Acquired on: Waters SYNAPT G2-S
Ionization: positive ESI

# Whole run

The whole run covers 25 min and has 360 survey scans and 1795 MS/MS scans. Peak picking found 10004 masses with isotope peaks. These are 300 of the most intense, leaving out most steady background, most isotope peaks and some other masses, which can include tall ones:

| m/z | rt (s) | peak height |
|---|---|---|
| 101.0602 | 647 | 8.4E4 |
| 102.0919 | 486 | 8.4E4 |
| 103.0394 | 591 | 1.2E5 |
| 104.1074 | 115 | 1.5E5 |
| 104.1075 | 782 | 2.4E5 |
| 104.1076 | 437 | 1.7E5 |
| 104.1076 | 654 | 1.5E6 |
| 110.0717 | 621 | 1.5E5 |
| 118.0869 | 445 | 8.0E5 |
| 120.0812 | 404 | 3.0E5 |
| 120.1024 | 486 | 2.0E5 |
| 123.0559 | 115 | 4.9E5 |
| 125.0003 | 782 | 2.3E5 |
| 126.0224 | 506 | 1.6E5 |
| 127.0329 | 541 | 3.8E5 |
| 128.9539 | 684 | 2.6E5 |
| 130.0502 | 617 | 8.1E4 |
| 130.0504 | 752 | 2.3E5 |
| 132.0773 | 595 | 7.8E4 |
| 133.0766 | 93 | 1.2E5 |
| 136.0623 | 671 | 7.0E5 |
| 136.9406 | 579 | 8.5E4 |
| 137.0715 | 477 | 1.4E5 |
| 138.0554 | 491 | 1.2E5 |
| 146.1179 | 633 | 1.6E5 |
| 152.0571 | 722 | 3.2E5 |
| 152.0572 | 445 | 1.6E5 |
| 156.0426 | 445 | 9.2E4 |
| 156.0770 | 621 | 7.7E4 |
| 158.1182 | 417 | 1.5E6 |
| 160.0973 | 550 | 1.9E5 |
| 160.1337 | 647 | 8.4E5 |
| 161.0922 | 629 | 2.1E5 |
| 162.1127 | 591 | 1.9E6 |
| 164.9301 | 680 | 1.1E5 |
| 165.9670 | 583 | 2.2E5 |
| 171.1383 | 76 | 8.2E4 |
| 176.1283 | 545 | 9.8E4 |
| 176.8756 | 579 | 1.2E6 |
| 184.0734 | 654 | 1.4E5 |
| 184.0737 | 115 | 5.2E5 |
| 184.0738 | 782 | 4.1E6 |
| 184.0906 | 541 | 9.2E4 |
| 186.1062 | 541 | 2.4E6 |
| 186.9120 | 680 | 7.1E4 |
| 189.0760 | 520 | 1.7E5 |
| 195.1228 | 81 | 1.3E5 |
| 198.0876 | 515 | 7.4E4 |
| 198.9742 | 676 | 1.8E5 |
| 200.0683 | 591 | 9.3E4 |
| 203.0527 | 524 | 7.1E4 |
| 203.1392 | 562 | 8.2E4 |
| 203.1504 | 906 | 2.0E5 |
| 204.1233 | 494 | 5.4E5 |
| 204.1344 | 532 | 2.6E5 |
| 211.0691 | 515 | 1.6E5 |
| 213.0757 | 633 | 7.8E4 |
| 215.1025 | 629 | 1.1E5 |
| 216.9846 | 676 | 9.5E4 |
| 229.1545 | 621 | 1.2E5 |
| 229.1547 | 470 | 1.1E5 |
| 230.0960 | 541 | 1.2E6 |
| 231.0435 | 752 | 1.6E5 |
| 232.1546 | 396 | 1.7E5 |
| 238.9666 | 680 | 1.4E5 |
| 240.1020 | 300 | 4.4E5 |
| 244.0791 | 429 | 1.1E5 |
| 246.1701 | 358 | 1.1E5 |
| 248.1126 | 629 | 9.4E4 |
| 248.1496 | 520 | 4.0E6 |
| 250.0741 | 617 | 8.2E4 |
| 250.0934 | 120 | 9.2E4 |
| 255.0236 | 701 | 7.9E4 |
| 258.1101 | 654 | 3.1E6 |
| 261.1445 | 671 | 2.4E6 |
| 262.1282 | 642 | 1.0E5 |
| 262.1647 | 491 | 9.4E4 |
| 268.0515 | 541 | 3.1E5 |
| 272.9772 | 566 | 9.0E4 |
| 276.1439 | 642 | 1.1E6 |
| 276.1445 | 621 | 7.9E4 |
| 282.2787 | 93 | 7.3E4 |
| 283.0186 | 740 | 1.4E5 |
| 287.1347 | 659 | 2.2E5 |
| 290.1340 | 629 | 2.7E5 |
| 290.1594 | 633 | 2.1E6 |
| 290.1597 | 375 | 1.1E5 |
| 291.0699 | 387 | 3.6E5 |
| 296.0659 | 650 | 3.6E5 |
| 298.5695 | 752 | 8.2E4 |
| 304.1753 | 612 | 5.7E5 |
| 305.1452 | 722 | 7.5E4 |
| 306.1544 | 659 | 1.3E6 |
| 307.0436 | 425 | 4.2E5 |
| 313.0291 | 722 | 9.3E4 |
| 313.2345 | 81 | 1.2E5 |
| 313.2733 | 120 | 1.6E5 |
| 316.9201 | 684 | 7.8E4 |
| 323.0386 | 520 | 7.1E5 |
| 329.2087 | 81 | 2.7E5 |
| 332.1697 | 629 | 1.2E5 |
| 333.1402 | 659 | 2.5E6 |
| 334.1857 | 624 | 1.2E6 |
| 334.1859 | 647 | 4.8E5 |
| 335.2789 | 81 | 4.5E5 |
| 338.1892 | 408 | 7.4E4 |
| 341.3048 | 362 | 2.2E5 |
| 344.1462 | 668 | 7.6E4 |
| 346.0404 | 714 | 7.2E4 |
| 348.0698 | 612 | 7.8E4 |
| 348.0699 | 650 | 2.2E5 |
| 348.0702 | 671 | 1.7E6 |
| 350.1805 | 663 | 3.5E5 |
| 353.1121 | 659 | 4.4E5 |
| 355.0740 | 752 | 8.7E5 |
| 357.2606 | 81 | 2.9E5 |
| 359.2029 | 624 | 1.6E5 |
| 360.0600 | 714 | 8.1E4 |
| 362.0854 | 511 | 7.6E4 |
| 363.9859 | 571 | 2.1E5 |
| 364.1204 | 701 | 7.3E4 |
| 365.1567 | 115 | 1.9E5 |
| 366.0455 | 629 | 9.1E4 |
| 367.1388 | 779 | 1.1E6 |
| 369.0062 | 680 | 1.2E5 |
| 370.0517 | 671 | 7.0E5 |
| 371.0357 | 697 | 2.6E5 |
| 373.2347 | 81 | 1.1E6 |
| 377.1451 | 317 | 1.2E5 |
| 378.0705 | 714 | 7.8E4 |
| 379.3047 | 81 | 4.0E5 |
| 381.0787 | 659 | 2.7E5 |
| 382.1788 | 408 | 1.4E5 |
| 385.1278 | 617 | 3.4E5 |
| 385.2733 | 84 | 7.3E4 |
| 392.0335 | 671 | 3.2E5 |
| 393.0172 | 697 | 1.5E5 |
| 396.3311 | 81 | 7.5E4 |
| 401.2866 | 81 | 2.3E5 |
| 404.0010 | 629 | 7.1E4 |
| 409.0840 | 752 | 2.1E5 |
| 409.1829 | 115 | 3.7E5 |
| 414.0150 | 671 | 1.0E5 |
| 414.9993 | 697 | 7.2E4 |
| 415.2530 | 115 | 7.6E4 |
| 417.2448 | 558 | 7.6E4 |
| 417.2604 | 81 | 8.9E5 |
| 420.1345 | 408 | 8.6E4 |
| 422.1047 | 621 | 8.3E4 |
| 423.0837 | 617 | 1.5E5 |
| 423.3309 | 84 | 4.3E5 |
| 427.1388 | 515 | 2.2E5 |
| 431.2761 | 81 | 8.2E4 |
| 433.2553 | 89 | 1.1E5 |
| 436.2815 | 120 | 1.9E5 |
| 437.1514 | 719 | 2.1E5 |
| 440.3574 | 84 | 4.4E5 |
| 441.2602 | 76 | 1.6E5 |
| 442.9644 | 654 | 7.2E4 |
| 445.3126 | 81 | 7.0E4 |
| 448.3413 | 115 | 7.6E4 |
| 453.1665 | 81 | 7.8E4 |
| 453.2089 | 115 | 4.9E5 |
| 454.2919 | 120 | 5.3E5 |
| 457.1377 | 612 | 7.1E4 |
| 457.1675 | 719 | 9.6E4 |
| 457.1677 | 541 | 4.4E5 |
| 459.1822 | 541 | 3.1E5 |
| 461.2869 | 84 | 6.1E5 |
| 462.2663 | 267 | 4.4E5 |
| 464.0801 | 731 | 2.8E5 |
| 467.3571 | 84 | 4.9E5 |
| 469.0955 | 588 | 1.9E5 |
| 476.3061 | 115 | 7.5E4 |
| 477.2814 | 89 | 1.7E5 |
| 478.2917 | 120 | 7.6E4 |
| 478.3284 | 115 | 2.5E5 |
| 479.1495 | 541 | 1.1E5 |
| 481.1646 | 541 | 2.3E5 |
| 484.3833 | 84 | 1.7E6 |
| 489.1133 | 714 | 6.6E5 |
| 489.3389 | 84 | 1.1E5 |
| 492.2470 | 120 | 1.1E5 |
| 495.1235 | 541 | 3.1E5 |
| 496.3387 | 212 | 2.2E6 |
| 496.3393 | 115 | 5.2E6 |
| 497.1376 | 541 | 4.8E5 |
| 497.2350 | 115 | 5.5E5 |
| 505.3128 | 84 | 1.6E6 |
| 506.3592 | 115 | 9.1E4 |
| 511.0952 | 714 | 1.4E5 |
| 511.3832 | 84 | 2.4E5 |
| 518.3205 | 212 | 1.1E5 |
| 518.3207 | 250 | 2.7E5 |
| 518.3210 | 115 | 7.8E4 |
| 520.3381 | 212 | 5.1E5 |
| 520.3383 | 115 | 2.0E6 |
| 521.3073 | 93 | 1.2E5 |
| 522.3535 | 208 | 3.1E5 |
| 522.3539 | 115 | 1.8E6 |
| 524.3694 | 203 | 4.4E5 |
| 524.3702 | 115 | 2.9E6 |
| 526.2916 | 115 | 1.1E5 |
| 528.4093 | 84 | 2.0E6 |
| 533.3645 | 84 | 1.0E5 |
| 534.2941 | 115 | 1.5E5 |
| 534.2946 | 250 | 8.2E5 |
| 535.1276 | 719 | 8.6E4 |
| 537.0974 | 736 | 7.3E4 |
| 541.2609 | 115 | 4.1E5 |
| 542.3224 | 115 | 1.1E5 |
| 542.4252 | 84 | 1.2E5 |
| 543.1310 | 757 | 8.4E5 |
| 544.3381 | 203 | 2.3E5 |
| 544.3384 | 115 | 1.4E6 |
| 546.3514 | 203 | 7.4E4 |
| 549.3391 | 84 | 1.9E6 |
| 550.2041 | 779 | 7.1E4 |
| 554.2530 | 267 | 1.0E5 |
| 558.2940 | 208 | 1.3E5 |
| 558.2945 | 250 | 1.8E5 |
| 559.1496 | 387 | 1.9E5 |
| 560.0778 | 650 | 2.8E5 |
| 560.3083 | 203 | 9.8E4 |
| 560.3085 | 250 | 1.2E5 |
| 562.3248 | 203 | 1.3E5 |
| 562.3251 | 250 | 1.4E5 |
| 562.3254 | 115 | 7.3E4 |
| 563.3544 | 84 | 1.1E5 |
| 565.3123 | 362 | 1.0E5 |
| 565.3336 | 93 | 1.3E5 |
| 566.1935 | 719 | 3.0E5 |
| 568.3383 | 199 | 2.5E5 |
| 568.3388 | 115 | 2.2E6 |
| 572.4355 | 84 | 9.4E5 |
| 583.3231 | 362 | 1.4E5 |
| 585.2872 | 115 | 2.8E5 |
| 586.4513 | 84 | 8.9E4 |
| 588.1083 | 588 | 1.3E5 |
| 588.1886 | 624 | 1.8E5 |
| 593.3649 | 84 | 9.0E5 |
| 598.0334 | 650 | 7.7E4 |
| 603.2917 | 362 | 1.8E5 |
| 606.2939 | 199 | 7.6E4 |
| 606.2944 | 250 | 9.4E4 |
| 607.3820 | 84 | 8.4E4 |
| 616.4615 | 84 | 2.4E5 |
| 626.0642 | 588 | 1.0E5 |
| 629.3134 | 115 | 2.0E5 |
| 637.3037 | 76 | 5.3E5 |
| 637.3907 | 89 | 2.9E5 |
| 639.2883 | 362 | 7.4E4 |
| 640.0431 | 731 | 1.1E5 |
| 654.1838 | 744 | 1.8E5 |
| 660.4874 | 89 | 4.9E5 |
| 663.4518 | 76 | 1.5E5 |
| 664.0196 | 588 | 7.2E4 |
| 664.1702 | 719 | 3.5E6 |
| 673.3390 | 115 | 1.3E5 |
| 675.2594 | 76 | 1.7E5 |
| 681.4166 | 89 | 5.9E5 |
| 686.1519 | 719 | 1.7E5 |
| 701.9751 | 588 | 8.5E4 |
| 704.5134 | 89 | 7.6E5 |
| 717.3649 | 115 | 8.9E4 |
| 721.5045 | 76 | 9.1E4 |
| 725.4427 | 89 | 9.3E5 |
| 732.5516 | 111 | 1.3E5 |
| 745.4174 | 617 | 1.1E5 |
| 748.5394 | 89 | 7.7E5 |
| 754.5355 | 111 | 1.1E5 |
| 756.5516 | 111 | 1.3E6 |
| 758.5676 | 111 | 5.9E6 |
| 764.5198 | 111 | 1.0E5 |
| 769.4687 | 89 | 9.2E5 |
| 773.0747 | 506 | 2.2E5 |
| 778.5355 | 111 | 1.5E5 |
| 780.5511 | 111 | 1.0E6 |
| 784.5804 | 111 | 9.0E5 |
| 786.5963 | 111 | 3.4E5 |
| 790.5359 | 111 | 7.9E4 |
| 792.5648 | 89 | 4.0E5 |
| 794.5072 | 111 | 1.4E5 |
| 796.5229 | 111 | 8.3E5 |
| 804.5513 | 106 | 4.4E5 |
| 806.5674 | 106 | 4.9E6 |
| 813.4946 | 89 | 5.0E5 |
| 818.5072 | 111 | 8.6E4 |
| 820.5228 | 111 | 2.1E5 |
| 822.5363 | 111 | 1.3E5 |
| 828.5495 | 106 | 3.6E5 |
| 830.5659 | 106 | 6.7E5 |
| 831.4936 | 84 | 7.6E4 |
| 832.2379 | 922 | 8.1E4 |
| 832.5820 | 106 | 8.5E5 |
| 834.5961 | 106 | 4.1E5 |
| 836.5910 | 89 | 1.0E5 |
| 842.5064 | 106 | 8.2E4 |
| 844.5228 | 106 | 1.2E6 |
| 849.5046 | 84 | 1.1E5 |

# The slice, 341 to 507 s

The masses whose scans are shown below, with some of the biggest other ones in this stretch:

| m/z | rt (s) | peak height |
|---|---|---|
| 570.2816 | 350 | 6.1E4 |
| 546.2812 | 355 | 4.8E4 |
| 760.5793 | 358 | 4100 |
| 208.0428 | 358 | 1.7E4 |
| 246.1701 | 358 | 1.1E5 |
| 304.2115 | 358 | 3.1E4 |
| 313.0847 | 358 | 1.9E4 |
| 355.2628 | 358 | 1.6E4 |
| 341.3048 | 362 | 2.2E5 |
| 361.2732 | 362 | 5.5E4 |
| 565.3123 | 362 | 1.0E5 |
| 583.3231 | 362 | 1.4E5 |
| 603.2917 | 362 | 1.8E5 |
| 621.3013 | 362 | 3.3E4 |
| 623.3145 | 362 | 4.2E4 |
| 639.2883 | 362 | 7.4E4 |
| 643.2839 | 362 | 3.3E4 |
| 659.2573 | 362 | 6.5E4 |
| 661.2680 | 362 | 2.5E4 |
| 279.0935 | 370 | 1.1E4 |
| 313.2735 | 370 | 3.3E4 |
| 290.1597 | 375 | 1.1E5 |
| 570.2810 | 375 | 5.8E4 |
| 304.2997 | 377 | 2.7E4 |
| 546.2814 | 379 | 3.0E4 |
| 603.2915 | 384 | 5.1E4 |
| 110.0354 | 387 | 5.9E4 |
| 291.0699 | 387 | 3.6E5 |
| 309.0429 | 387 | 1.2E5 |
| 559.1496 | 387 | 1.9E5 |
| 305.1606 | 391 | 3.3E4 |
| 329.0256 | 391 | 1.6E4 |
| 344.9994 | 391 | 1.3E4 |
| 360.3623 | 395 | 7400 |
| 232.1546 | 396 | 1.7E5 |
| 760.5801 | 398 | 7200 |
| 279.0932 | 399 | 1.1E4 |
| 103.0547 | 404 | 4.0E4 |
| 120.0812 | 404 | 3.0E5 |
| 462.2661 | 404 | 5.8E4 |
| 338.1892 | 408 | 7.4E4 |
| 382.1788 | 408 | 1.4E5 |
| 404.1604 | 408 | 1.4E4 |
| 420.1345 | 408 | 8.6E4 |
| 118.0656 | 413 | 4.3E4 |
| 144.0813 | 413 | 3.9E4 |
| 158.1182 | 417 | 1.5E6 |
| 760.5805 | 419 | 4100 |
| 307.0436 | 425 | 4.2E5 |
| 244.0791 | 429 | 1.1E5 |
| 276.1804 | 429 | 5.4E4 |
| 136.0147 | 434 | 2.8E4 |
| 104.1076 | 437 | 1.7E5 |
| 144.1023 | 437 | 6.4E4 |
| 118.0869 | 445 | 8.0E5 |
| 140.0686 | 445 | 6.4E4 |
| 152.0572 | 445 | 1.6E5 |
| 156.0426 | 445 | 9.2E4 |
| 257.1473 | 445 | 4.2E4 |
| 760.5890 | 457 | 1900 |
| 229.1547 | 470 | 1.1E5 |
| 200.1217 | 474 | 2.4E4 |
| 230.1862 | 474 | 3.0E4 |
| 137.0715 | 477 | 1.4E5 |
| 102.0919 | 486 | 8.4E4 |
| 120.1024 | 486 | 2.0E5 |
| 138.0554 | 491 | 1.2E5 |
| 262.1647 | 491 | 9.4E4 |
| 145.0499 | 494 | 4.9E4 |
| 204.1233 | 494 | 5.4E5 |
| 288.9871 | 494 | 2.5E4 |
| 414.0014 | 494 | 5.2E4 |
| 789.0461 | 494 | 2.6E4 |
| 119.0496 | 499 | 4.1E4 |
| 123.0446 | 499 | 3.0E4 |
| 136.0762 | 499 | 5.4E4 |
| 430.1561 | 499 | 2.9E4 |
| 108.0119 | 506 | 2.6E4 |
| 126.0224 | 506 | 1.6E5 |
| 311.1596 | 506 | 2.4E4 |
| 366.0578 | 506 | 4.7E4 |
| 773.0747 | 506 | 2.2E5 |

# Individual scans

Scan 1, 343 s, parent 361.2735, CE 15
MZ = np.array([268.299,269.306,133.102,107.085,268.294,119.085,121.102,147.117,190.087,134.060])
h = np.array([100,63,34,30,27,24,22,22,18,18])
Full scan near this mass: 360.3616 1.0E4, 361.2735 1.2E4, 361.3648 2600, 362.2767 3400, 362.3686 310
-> Ion formula probably C23H37O3+.

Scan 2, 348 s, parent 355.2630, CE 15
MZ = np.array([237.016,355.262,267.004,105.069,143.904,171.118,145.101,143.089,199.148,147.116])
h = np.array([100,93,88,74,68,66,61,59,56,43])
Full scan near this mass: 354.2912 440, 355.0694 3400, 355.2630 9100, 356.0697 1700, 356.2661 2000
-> Ion formula probably C24H35O2+. Some main peaks are unassigned, so the spectrum may be mixed.

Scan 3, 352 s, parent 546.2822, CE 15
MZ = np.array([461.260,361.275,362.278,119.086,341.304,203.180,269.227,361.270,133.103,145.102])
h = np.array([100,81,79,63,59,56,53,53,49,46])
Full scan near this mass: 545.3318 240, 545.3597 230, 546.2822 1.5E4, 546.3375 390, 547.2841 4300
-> Ion formula probably C26H45NO9P+. The call may need more than this one scan.
Assigned peaks: 361.275 C23H37O3+; 269.227 C20H29+; 203.180 C15H23+; 145.102 C11H13+; 119.086 C9H11+

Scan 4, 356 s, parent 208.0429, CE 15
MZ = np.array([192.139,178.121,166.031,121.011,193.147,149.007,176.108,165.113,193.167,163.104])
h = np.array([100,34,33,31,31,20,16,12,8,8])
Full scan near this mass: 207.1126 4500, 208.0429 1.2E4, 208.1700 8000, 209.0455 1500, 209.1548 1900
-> Ion formula probably C10H10NO2S+. The call may need more than this one scan. Some main peaks are unassigned, so the spectrum may be mixed. The spectrum may be mixed.

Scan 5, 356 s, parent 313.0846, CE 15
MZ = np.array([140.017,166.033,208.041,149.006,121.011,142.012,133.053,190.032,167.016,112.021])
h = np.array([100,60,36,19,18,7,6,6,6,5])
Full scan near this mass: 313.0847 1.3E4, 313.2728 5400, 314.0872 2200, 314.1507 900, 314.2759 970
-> Likely Acetaminophen mercapturate, CC(=O)Nc1ccc(O)c(SCC(NC(C)=O)C(=O)O)c1 (C13H16N2O5S, [M+H]+).
Ranked candidates for C13H16N2O5S [M+H]+: 0.77 Acetaminophen mercapturate, CC(=O)Nc1ccc(O)c(SCC(NC(C)=O)C(=O)O)c1; 0.23 other
Assigned peaks: 190.032 C10H8NOS+; 167.016 C8H7O2S+; 166.033 C8H8NOS+; 149.006 C8H5OS+; 140.017 C6H6NOS+; 121.011 C7H5S+; 112.021 C5H6NS+

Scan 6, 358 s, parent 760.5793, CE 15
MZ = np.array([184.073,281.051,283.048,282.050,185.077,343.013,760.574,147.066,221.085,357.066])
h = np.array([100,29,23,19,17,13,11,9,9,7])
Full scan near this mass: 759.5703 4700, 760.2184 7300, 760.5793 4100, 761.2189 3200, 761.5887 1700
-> Ion C42H83NO8P+, likely [M+H]+ of C42H82NO8P; structure open. This scan alone may not settle the call. The spectrum may be mixed.
Assigned peaks: 184.073 C5H15NO4P+; 147.066 C6H11O4+

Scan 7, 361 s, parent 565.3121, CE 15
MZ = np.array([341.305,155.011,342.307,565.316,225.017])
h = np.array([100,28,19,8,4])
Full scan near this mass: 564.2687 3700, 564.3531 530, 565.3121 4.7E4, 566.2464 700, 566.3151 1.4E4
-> A weak lead: LPI 18:0, C27H53O12P, [M+H-2H2O]+.
Assigned peaks: 565.316 precursor; 341.305 C21H41O3+; 155.011 C3H8O5P+

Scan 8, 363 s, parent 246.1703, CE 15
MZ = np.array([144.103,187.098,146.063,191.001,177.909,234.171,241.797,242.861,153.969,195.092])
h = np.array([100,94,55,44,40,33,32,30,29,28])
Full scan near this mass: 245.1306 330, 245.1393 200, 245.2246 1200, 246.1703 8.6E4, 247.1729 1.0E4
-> Ion formula probably C12H24NO4+. Some main peaks are unassigned, so the spectrum may be mixed.

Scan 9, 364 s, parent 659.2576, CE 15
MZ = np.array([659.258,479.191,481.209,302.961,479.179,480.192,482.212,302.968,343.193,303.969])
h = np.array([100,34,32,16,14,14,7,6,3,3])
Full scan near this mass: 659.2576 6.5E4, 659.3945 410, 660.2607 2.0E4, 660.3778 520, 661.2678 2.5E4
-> Ion formula probably C29H49KO12P+. This ion alone may not settle the call.

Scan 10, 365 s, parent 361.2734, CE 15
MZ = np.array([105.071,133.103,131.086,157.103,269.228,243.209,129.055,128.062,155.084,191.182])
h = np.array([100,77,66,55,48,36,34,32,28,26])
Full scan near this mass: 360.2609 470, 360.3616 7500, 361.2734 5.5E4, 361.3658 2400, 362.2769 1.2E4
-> Ion formula probably C23H37O3+. Possibly formed in the source.

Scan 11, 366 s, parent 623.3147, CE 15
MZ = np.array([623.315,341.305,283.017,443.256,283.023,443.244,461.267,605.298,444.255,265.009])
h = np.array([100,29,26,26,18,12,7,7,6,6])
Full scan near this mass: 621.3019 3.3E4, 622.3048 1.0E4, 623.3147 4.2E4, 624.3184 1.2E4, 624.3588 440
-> Elutes with scan 7, and together they fit one molecule, C27H53O12P, as [M+H-2H2O]+ there and [M+Na]+ here. Probably LPI 18:0, C27H53O12P, as [M+Na]+.
Assigned peaks: 623.315 precursor; 461.267 C21H43NaO7P+; 443.256 C21H41NaO6P+; 341.305 C21H41O3+; 265.009 C6H11NaO8P+

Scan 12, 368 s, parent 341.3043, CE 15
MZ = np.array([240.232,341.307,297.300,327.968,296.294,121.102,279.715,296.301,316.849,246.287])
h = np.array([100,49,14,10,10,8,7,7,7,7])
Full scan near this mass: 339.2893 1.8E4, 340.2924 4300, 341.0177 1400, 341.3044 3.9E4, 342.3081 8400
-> Ion formula probably C21H41O3+. Possibly formed in the source. Some main peaks are unassigned, so the spectrum may be mixed.

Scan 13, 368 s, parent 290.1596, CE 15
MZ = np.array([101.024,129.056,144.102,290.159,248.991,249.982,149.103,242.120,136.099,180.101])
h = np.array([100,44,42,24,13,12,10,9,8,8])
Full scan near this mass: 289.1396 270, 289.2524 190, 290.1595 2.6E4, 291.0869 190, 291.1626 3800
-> Ion formula probably C13H24NO6+.
Assigned peaks: 290.159 precursor; 144.102 C7H14NO2+; 101.024 C4H5O3+

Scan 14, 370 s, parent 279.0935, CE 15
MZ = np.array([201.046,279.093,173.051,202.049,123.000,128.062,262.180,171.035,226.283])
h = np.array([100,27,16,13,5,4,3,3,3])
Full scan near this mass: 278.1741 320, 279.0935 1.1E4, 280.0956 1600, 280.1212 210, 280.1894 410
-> Tentatively Triphenylphosphine oxide, O=P(c1ccccc1)(c1ccccc1)c1ccccc1 (C18H15OP, [M+H]+). This scan alone may not settle the call.
Ranked candidates for C18H15OP [M+H]+: 0.70 Triphenylphosphine oxide, O=P(c1ccccc1)(c1ccccc1)c1ccccc1; 0.30 other
Assigned peaks: 279.093 precursor; 201.046 C12H10OP+ (C6H6 lost); 123.000 C6H4OP+

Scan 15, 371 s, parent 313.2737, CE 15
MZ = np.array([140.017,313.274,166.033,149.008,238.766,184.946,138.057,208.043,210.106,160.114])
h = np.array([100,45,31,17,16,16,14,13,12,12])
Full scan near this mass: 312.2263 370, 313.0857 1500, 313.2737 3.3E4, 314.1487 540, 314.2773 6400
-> Ion formula probably C19H37O3+. Possibly formed in the source. Some main peaks are unassigned, so the spectrum may be mixed.

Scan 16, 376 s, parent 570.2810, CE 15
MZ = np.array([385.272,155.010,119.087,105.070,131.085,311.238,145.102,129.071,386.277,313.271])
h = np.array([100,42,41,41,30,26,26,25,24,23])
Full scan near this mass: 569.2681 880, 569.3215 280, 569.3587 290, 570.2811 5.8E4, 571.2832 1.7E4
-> Ion formula probably C28H45NO9P+. Likely class: Glycerophospholipids.
Assigned peaks: 311.238 C22H31O+; 155.010 C3H8O5P+; 145.102 C11H13+; 131.085 C10H11+; 129.071 C10H9+; 119.087 C9H11+; 105.070 C8H9+

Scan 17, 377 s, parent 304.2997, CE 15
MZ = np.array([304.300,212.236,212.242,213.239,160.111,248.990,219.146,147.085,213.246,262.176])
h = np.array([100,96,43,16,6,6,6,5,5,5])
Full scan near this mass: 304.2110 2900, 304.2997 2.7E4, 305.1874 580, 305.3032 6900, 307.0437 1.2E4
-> Ion formula probably C21H38N+.

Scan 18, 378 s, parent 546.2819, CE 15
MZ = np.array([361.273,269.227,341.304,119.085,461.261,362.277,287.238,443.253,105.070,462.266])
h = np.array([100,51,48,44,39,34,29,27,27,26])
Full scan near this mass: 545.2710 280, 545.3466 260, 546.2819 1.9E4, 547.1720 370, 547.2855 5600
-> Composition C26H45NO9P+; not identified further.
Assigned peaks: 287.238 C20H31O+; 269.227 C20H29+; 119.085 C9H11+; 105.070 C8H9+

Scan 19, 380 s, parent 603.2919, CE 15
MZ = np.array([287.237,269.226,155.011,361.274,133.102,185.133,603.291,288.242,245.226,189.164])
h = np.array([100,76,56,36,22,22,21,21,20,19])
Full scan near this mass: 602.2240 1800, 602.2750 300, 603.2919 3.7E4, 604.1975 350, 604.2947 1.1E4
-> Ion formula probably C29H48O11P+.
Assigned peaks: 603.291 precursor; 361.274 C23H37O3+; 287.237 C20H31O+; 269.226 C20H29+; 189.164 C14H21+; 185.133 C14H17+; 155.011 C3H8O5P+; 133.102 C10H13+

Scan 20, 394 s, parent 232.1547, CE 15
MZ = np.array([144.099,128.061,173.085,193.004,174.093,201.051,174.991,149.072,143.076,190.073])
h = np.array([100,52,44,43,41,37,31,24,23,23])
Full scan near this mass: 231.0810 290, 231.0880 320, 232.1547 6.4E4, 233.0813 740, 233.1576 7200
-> Ion formula probably C11H22NO4+. This scan alone may not settle the call. Some main peaks are unassigned, so the spectrum may be mixed.

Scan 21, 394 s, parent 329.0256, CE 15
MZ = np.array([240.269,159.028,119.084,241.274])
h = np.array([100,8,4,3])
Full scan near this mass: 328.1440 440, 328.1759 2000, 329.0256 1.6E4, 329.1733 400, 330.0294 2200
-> Composition C10H11KN4NaO5+; not identified further. This ion alone may not settle the call. Some main peaks are unassigned, so the spectrum may be mixed.

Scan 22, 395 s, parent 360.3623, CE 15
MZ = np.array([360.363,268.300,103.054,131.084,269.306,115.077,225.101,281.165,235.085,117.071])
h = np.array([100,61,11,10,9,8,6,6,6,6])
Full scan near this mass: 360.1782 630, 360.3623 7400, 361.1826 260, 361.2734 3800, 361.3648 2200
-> [M]+ of C25H46N; a weak lead is Cetalkonium, CCCCCCCCCCCCCCCC[N+](C)(C)Cc1ccccc1 or something close to it. Likely class: Benzene and substituted derivatives.
Assigned peaks: 360.363 precursor; 268.300 C18H38N+ (C7H8 lost); 117.071 C9H9+; 103.054 C8H7+

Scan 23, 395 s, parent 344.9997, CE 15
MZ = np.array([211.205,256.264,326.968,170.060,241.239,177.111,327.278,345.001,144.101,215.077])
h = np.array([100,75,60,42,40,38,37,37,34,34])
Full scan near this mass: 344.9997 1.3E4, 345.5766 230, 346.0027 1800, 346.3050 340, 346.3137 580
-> No confident formula. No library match.

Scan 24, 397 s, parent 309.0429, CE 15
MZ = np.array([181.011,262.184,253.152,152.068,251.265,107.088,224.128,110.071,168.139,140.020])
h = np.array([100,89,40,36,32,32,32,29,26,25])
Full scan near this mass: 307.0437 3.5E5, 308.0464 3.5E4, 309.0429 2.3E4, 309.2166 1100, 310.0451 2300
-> No confident formula. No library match.

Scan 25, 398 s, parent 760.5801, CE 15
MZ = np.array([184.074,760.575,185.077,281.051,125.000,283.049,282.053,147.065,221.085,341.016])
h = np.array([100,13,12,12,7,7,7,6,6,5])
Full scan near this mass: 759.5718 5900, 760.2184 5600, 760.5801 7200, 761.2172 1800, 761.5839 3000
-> Probably PC 34:1, C42H82NO8P, as [M+H]+. The spectrum may be mixed.
Assigned peaks: 184.074 C5H15NO4P+; 147.065 C6H11O4+; 125.000 C2H6O4P+

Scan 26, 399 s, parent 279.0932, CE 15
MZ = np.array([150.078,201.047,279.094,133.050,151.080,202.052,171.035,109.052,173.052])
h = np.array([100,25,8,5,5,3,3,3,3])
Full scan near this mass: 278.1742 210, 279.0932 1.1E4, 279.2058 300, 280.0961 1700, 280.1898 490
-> Composition C18H16OP+; not identified further. This scan alone may not settle the call. Some main peaks are unassigned, so the spectrum may be mixed.

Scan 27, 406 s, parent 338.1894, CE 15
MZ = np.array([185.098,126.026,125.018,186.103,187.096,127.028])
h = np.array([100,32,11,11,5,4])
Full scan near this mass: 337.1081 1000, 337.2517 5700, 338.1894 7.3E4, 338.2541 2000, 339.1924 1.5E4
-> Tentative formulas, best first: C17H28N3O2S+, score 0.59. If right, neutral C17H27N3O2S, [M+H]+. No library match.

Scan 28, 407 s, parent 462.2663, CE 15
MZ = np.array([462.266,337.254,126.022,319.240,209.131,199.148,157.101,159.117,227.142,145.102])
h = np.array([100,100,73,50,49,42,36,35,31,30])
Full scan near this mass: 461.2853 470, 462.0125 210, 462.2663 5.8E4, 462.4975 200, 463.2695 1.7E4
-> Ion formula probably C26H40NO4S+.
Assigned peaks: 462.266 precursor; 337.254 C24H33O+; 159.117 C12H15+; 157.101 C12H13+; 145.102 C11H13+; 126.022 C2H8NO3S+

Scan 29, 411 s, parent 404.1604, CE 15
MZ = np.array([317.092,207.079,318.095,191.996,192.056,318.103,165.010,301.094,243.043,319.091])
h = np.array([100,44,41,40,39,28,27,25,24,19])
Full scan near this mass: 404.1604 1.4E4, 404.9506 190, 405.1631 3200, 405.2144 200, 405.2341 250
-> No confident formula. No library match.

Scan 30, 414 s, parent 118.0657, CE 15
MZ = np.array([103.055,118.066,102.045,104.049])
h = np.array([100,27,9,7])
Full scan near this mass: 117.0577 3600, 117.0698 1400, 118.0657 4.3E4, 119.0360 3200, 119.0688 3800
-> Composition C8H8N+; not identified further.

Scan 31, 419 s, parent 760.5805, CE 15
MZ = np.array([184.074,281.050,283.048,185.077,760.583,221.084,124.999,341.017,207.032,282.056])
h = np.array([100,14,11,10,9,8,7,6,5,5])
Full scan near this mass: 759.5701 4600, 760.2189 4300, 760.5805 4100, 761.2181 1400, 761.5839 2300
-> Probably PC 34:1, C42H82NO8P, as [M+H]+. The spectrum may be mixed.
Assigned peaks: 760.583 precursor; 184.074 C5H15NO4P+

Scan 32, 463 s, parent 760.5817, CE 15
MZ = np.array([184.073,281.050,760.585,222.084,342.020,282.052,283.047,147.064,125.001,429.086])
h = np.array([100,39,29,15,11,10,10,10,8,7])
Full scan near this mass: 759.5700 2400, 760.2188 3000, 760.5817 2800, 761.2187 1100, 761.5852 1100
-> Composition C42H83NO8P+; not identified further.
Assigned peaks: 760.585 precursor; 125.001 C2H6O4P+

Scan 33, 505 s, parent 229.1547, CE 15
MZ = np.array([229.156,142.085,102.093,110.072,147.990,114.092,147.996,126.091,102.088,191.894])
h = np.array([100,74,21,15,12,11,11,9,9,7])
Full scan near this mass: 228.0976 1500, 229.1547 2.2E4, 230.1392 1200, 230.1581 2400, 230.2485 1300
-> Ion formula probably C11H21N2O3+. The call may need more than this one scan.

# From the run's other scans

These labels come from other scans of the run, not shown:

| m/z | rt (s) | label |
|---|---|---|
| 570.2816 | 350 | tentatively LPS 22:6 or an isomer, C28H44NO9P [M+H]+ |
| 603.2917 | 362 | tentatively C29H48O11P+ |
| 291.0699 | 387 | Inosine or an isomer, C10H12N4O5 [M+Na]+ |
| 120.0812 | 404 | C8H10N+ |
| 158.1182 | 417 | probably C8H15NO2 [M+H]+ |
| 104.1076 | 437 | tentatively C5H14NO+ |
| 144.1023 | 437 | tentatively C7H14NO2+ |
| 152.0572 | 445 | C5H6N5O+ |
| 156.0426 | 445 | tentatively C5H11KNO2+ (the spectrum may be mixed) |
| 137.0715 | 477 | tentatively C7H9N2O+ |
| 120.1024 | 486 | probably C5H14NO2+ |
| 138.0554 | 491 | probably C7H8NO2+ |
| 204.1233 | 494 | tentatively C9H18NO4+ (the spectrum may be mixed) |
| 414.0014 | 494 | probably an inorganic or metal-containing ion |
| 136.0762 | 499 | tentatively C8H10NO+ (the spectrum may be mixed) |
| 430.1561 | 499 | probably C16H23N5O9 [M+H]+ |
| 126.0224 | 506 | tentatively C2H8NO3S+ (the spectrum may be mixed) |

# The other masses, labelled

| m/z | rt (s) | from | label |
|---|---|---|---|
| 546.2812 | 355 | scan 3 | tentatively C26H45NO9P+ |
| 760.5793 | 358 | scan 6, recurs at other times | probably C42H82NO8P [M+H]+ (the spectrum may be mixed) (perhaps background, or a peak's tail) |
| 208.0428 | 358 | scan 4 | tentatively C10H10NO2S+ (the spectrum may be mixed) |
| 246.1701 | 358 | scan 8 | tentatively C12H24NO4+ (the spectrum may be mixed) |
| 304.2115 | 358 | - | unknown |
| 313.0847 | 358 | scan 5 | likely Acetaminophen mercapturate, C13H16N2O5S [M+H]+ |
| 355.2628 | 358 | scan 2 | tentatively C24H35O2+ (the spectrum may be mixed) |
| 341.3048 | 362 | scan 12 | tentatively C21H41O3+ (the spectrum may be mixed) |
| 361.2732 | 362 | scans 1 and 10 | tentatively C23H37O3+ |
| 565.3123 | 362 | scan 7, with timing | probably [M+H-2H2O]+ of the molecule that gives 623.3145 (likely LPI 18:0) |
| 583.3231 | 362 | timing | probably [M+H-H2O]+ of the molecule that gives 623.3145 (likely LPI 18:0) |
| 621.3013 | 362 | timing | probably [M+H]+ of the molecule that gives 659.2573 (tentatively C29H49O12P) |
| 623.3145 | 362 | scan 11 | likely LPI 18:0, C27H53O12P [M+Na]+ |
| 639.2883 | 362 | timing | probably [M+K]+ of the molecule that gives 623.3145 (likely LPI 18:0) |
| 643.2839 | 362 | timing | probably [M+Na]+ of the molecule that gives 659.2573 (tentatively C29H49O12P) |
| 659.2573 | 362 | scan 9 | tentatively C29H49KO12P+, which with 621.3013 and 643.2839 fits [M+K]+ of C29H49O12P |
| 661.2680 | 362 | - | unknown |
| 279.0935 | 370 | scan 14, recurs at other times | tentatively Triphenylphosphine oxide, C18H15OP [M+H]+, usually a lab contaminant (perhaps background, or a peak's tail) |
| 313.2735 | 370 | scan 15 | tentatively C19H37O3+ (the spectrum may be mixed) |
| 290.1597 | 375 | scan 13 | tentatively C13H24NO6+ |
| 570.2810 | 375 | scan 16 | tentatively C28H45NO9P+ |
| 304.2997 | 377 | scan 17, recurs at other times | tentatively C21H38N+ (perhaps background, or a peak's tail) |
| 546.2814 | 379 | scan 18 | C26H45NO9P+ |
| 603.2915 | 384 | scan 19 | tentatively C29H48O11P+ |
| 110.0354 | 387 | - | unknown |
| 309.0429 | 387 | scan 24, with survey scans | probably an isotope peak of 307.0439 |
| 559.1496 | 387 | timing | probably [2M+Na]+ of the molecule that gives 291.0699 (Inosine or an isomer) |
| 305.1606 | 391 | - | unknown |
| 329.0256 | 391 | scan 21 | probably C10H11KN4NaO5+ (the spectrum may be mixed) |
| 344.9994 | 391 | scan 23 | unknown |
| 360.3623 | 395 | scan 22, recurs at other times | tentatively Cetalkonium or an isomer, C25H46N [M]+, usually a lab contaminant (perhaps background, or a peak's tail) |
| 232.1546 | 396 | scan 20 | tentatively C11H22NO4+ (the spectrum may be mixed) |
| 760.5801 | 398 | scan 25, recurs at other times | likely PC 34:1, C42H82NO8P [M+H]+ (the spectrum may be mixed) (perhaps background, or a peak's tail) |
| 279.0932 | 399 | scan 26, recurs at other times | probably C18H16OP+ (the spectrum may be mixed) (perhaps background, or a peak's tail) |
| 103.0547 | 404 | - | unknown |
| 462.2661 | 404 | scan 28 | tentatively C26H40NO4S+ |
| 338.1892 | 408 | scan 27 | unknown |
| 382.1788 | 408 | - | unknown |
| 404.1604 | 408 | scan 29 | unknown |
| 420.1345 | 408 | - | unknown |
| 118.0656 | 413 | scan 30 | probably C8H8N+ |
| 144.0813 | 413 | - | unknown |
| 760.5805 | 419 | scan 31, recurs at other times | likely PC 34:1, C42H82NO8P [M+H]+ (the spectrum may be mixed) (perhaps background, or a peak's tail) |
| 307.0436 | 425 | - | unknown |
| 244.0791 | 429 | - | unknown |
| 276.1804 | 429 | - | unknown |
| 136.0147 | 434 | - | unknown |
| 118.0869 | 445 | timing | probably [M+H]+ of the molecule that gives 156.0426 (tentatively C5H11NO2) |
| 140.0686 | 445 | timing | probably [M+Na]+ of the molecule that gives 156.0426 (tentatively C5H11NO2) |
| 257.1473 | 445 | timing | probably [2M+Na]+ of the molecule that gives 156.0426 (tentatively C5H11NO2) |
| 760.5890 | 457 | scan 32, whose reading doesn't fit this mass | unknown |
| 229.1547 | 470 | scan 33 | tentatively C11H21N2O3+ |
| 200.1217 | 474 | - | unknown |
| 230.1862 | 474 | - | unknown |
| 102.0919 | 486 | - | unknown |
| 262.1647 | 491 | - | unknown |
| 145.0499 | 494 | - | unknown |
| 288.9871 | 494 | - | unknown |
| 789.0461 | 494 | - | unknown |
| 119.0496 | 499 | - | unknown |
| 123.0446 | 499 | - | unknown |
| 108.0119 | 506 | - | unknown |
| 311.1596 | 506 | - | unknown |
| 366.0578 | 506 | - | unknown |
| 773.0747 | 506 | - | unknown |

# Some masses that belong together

- At 362 s, 4 masses probably come from one molecule, likely LPI 18:0 (C27H53O12P): 623.3145 [M+Na]+, 639.2883 [M+K]+, 583.3231 [M+H-H2O]+ and 565.3123 [M+H-2H2O]+.
- At 362 s, 3 masses probably come from one molecule, C29H49O12P: 659.2573 [M+K]+, 621.3013 [M+H]+ and 643.2839 [M+Na]+.
- At 387 s, 2 masses probably come from one molecule, Inosine or an isomer (C10H12N4O5): 291.0699 [M+Na]+ and 559.1496 [2M+Na]+.
- At 445 s, 4 masses probably come from one molecule, C5H11NO2: 156.0426 [M+K]+, 118.0869 [M+H]+, 140.0686 [M+Na]+ and 257.1473 [2M+Na]+.